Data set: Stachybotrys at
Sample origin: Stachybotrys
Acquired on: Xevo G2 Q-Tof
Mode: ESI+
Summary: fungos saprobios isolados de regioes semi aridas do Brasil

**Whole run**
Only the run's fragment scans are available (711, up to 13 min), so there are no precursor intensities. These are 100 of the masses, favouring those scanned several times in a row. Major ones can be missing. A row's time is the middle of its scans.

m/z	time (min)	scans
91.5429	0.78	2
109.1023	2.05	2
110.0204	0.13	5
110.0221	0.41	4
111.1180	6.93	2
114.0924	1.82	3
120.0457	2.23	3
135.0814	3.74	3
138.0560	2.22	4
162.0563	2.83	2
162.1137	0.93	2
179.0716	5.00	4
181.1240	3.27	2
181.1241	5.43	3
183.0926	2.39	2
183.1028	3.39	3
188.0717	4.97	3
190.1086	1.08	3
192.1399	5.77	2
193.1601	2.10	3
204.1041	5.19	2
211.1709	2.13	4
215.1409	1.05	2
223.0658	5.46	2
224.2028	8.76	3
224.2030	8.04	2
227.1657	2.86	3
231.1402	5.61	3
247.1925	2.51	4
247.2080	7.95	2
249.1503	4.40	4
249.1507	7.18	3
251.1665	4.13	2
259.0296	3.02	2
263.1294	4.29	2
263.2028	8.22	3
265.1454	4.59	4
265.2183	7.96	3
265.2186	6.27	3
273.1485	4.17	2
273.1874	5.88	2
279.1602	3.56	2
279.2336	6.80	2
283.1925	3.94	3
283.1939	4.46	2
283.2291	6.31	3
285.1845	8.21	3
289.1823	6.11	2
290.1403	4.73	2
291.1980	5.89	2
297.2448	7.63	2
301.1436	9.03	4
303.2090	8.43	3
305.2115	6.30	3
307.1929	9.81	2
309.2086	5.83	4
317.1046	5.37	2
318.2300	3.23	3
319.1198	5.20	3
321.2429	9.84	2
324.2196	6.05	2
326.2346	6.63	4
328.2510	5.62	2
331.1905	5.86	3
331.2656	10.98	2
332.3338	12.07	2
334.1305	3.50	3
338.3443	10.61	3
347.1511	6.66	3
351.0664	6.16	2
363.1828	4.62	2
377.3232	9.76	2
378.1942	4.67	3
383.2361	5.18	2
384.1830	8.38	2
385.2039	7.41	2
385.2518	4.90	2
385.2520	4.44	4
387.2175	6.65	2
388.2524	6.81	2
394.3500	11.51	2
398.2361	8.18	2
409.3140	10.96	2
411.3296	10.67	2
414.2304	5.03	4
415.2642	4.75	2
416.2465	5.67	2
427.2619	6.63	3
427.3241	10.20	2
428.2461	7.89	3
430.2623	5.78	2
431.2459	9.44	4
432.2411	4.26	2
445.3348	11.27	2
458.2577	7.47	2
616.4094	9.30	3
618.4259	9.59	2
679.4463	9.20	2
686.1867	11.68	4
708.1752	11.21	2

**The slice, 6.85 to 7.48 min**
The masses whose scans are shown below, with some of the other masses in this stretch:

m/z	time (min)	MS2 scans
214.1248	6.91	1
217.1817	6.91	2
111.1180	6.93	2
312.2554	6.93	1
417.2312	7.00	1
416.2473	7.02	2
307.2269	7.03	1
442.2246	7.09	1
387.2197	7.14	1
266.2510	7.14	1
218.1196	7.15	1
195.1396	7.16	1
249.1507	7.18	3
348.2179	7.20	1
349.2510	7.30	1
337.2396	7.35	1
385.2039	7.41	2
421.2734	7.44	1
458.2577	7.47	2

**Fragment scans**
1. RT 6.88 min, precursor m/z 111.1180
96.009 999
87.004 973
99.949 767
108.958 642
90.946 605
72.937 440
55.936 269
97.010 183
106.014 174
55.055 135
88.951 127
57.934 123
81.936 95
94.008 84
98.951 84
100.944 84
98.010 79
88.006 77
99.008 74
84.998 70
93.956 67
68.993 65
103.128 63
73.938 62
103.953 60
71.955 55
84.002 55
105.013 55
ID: Losses from the precursor: C4H8 to 55.055. Low-mass fragments fit 55.055 C4H7+.

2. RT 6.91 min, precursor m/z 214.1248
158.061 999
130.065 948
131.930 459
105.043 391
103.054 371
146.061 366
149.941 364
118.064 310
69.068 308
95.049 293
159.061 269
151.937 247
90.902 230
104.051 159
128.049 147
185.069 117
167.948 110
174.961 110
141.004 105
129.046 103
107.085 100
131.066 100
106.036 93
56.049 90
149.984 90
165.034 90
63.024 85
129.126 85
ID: Best ion formula, uncertain: C14H16NO+. This spectrum alone may not be enough to confirm it. Confidence 0.76.
Peaks: 56.049 C3H6N+ | 63.024 C5H3+ | 95.049 C6H7O+ | 103.054 C8H7+ | 107.085 C8H11+ | 118.064 C8H8N+ | 128.049 C9H6N+ | 130.065 C9H8N+ | 146.061 C9H8NO+ | 158.061 C10H8NO+

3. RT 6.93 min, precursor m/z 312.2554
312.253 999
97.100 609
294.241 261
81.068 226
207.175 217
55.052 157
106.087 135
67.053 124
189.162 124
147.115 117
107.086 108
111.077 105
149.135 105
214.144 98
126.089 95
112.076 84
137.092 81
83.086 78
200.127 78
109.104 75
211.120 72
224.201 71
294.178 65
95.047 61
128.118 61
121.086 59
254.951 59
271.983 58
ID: Best ion formula, uncertain: C18H34NO3+. Confidence 0.83.
Peaks: 67.053 C5H7+ | 83.086 C6H11+ | 97.100 C7H13+ | 107.086 C8H11+ | 112.076 C6H10NO+ | 121.086 C5H13O3+ | 200.127 C10H18NO3+ | 207.175 C14H23O+ | 214.144 C11H20NO3+ | 224.201 C14H26NO+ | 294.241 C18H32NO2+ | 312.253 C18H34NO3+ (precursor)

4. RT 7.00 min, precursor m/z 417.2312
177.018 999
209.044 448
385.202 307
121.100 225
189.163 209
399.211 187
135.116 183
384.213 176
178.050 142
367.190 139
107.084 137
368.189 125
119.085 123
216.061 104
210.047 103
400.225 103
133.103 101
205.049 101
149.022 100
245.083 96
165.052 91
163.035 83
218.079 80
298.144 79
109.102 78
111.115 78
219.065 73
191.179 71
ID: Ion C24H33O6+, likely [M+H]+ of C24H32O6; structure open. Confidence 0.76.
Peaks: 109.102 C8H13+ | 119.085 C9H11+ | 121.100 C9H13+ | 135.116 C10H15+ | 177.018 C9H5O4+ | 189.163 C14H21+ | 191.179 C14H23+ | 205.049 C11H9O4+ | 209.044 C10H9O5+ | 216.061 C9H12O6+• | 219.065 C12H11O4+ | 367.190 C23H27O4+ | 385.202 C23H29O5+ | 400.225 C24H32O5+•
Candidates for C24H32O6 [M+H]+, with the chance of each: Stachartin G, COC1OC(=O)c2c1cc(O)c1c2OC2(C1)C(C)CCC1C(C)(C)C(O)CCC12C, p=26% | other, p=74%

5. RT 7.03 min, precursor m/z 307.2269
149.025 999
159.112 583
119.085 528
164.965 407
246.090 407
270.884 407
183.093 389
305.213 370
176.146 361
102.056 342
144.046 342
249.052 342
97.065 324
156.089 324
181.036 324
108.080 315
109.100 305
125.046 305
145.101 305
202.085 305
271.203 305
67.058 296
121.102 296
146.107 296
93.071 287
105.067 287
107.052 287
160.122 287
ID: The ion is C17H32NaO3+. This ion alone may not settle the call. Some main peaks are unassigned, so the spectrum may be mixed.

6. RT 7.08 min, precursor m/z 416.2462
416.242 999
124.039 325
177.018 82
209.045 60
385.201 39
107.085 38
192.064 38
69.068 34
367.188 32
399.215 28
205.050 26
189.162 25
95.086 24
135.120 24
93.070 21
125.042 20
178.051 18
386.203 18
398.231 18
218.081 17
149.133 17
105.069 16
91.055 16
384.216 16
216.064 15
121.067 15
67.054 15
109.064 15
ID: Ion C24H34NO5+, likely [M+H]+ of C24H33NO5; structure open. Confidence 0.83.
Peaks: 67.054 C5H7+ | 91.055 C7H7+ | 93.070 C7H9+ | 95.086 C7H11+ | 105.069 C8H9+ | 107.085 C8H11+ | 109.064 C7H9O+ | 124.039 C6H6NO2+ | 177.018 C9H5O4+ | 178.051 C9H8NO3+ | 189.162 C14H21+ | 205.050 C11H9O4+ | 209.045 C10H9O5+ | 216.064 C12H10NO3+ | 218.081 C12H12NO3+ | 367.188 C23H27O4+ | 384.216 C23H30NO4+ | 385.201 C23H29O5+ | 398.231 C24H32NO4+ | 399.215 C24H31O5+ | 416.242 C24H34NO5+ (precursor)

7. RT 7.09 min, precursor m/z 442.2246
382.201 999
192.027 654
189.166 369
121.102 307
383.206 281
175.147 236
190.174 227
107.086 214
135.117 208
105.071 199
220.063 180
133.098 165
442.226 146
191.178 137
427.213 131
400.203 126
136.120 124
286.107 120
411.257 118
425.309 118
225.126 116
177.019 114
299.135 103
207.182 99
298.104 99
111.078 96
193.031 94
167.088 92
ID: Best ion formula, uncertain: C25H32NO6+.

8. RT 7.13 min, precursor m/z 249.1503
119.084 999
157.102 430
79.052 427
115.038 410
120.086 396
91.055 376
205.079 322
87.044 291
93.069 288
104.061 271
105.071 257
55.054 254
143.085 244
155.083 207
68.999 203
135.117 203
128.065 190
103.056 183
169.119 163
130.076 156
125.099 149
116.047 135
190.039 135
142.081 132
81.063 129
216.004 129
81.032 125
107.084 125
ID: The ion is C15H21O3+. This scan alone may not settle the call.

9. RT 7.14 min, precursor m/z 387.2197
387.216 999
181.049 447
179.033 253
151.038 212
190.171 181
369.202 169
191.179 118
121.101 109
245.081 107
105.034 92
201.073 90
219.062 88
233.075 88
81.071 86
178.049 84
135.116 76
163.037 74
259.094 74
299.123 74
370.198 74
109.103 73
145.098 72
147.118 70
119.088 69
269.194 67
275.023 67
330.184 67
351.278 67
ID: Ion C23H31O5+, likely [M+H]+ of C23H30O5; structure open.

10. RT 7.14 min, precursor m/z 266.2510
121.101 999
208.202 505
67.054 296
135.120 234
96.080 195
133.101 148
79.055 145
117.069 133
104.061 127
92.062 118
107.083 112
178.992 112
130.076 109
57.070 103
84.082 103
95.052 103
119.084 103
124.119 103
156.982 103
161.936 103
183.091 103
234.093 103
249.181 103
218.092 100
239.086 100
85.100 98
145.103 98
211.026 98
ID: Best ion formula, uncertain: C17H32NO+. Confidence 0.70.
Peaks: 57.070 C4H9+ | 67.054 C5H7+ | 79.055 C6H7+ | 92.062 C7H8+• | 96.080 C6H10N+ | 117.069 C9H9+ | 119.084 C9H11+ | 121.101 C9H13+ | 133.101 C10H13+

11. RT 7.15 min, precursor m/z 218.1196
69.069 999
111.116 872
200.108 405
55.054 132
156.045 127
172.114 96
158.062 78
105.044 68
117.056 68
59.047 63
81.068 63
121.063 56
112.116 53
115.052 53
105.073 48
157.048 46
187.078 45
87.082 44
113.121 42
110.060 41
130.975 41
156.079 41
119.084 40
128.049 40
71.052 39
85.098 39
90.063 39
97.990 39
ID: Ion C13H16NO2+, likely [M+H]+ of C13H15NO2; structure open.

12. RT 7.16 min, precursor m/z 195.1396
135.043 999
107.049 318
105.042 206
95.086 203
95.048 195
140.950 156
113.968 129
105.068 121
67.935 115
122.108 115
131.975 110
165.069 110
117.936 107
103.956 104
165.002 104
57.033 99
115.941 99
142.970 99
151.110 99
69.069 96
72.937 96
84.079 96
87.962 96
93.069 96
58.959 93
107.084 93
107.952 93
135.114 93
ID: The ion is C12H19O2+. Some main peaks are unassigned, so the spectrum may be mixed.

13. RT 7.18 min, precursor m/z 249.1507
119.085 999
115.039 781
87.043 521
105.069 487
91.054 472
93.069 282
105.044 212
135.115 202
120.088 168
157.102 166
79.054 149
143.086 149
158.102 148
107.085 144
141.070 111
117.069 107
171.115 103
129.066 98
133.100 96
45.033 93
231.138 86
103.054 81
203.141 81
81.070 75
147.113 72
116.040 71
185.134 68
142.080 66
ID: The ion is C15H21O3+. Confidence 1.00.
Peaks: 45.033 C2H5O+ | 79.054 C6H7+ | 81.070 C6H9+ | 87.043 C4H7O2+ | 91.054 C7H7+ | 93.069 C7H9+ | 103.054 C8H7+ | 105.069 C8H9+ | 107.085 C8H11+ | 115.039 C5H7O3+ | 117.069 C9H9+ | 119.085 C9H11+ | 133.100 C10H13+ | 143.086 C11H11+ | 157.102 C12H13+ | 203.141 C14H19O+ | 231.138 C15H19O2+

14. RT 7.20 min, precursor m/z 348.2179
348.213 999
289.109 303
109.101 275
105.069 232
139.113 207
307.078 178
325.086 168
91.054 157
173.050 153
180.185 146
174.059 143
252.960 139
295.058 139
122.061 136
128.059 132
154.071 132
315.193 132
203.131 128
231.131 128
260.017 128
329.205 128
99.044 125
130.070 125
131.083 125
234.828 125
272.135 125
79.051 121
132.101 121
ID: The ion is C18H31NNaO4+. This ion alone may not settle the call.

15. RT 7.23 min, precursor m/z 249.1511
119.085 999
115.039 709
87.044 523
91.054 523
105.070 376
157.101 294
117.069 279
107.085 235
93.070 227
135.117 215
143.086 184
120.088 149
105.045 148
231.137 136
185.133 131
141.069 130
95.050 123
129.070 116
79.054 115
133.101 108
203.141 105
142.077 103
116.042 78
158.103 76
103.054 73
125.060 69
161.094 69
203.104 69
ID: The ion is C15H21O3+. Confidence 1.00.
Peaks: 79.054 C6H7+ | 87.044 C4H7O2+ | 91.054 C7H7+ | 93.070 C7H9+ | 95.050 C6H7O+ | 103.054 C8H7+ | 105.070 C8H9+ | 107.085 C8H11+ | 115.039 C5H7O3+ | 117.069 C9H9+ | 119.085 C9H11+ | 125.060 C7H9O2+ | 129.070 C10H9+ | 133.101 C10H13+ | 135.117 C10H15+ | 142.077 C11H10+• | 143.086 C11H11+ | 157.101 C12H13+ | 185.133 C14H17+ | 203.141 C14H19O+ | 231.137 C15H19O2+

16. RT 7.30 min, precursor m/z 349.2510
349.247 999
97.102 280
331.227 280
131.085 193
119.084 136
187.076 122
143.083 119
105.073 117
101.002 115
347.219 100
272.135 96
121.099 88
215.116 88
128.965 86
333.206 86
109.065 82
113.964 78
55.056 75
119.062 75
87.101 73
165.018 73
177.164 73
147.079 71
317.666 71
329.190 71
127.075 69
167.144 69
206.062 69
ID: Low-mass fragments fit 131.085 C10H11+, 127.075 C7H11O2+, 109.065 C7H9O+.

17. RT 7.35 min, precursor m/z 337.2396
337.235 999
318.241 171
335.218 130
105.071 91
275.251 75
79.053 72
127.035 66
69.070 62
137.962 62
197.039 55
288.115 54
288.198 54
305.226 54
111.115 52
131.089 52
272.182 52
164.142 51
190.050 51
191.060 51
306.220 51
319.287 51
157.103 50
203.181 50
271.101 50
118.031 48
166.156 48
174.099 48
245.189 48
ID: Best ion formula, uncertain: C20H33O4+.

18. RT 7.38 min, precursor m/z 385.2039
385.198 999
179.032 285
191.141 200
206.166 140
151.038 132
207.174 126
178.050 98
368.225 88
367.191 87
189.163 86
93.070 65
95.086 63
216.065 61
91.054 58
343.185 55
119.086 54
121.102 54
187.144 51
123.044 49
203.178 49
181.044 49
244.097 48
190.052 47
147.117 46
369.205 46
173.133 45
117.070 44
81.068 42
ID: Ion C23H29O5+, likely [M+H]+ of C23H28O5; structure open. Confidence 0.70.
Peaks: 91.054 C7H7+ | 93.070 C7H9+ | 95.086 C7H11+ | 117.070 C9H9+ | 119.086 C9H11+ | 121.102 C9H13+ | 123.044 C7H7O2+ | 147.117 C11H15+ | 151.038 C8H7O3+ | 173.133 C13H17+ | 179.032 C9H7O4+ | 189.163 C14H21+ | 203.178 C15H23+ | 206.166 C14H22O+• | 207.174 C14H23O+ | 367.191 C23H27O4+ | 385.198 C23H29O5+ (precursor)

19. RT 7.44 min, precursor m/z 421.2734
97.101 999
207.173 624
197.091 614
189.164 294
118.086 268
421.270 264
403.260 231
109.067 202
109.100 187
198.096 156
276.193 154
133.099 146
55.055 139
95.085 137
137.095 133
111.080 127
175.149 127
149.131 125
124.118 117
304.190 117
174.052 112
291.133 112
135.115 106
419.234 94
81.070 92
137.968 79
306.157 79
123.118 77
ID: Best ion formula, uncertain: C23H37N2O5+. Confidence 0.78.
Peaks: 55.055 C4H7+ | 81.070 C6H9+ | 95.085 C7H11+ | 97.101 C7H13+ | 111.080 C7H11O+ | 118.086 C5H12NO2+ | 123.118 C9H15+ | 175.149 C13H19+ | 189.164 C14H21+ | 197.091 C9H13N2O3+ | 207.173 C14H23O+ | 291.133 C15H19N2O4+ | 304.190 C18H26NO3+ | 403.260 C23H35N2O4+ | 421.270 C23H37N2O5+ (precursor)

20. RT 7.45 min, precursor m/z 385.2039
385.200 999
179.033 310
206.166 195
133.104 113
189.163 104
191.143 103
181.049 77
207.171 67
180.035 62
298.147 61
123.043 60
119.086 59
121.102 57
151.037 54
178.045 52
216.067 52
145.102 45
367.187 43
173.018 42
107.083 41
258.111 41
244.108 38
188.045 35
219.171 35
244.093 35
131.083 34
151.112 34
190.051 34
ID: Best ion formula, uncertain: C23H29O5+. Confidence 0.63.
Peaks: 121.102 C9H13+ | 123.043 C7H7O2+ | 145.102 C11H13+ | 151.112 C10H15O+ | 179.033 C9H7O4+ | 181.049 C9H9O4+ | 188.045 C11H8O3+• | 189.163 C14H21+ | 191.143 C13H19O+ | 206.166 C14H22O+• | 244.108 C15H16O3+• | 385.200 C23H29O5+ (precursor)

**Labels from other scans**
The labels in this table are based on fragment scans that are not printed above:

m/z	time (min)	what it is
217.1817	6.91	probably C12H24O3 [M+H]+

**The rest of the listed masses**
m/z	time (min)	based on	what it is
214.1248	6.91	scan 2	tentatively C14H16NO+
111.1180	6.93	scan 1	unlabelled
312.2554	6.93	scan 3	tentatively C18H34NO3+
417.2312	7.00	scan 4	probably C24H32O6 [M+H]+
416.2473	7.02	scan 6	probably C24H33NO5 [M+H]+
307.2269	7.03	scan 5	probably C17H32NaO3+ (the spectrum may be mixed)
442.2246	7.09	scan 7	tentatively C25H32NO6+
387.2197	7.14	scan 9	probably C23H30O5 [M+H]+
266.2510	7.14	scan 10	tentatively C17H32NO+
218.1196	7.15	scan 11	probably C13H15NO2 [M+H]+
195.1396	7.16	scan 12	probably C12H19O2+ (the spectrum may be mixed)
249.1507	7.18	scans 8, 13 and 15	probably C15H21O3+
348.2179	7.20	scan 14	probably C18H31NNaO4+
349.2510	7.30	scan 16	unlabelled
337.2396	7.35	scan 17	tentatively C20H33O4+
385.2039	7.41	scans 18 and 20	probably C23H28O5 [M+H]+
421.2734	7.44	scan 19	tentatively C23H37N2O5+
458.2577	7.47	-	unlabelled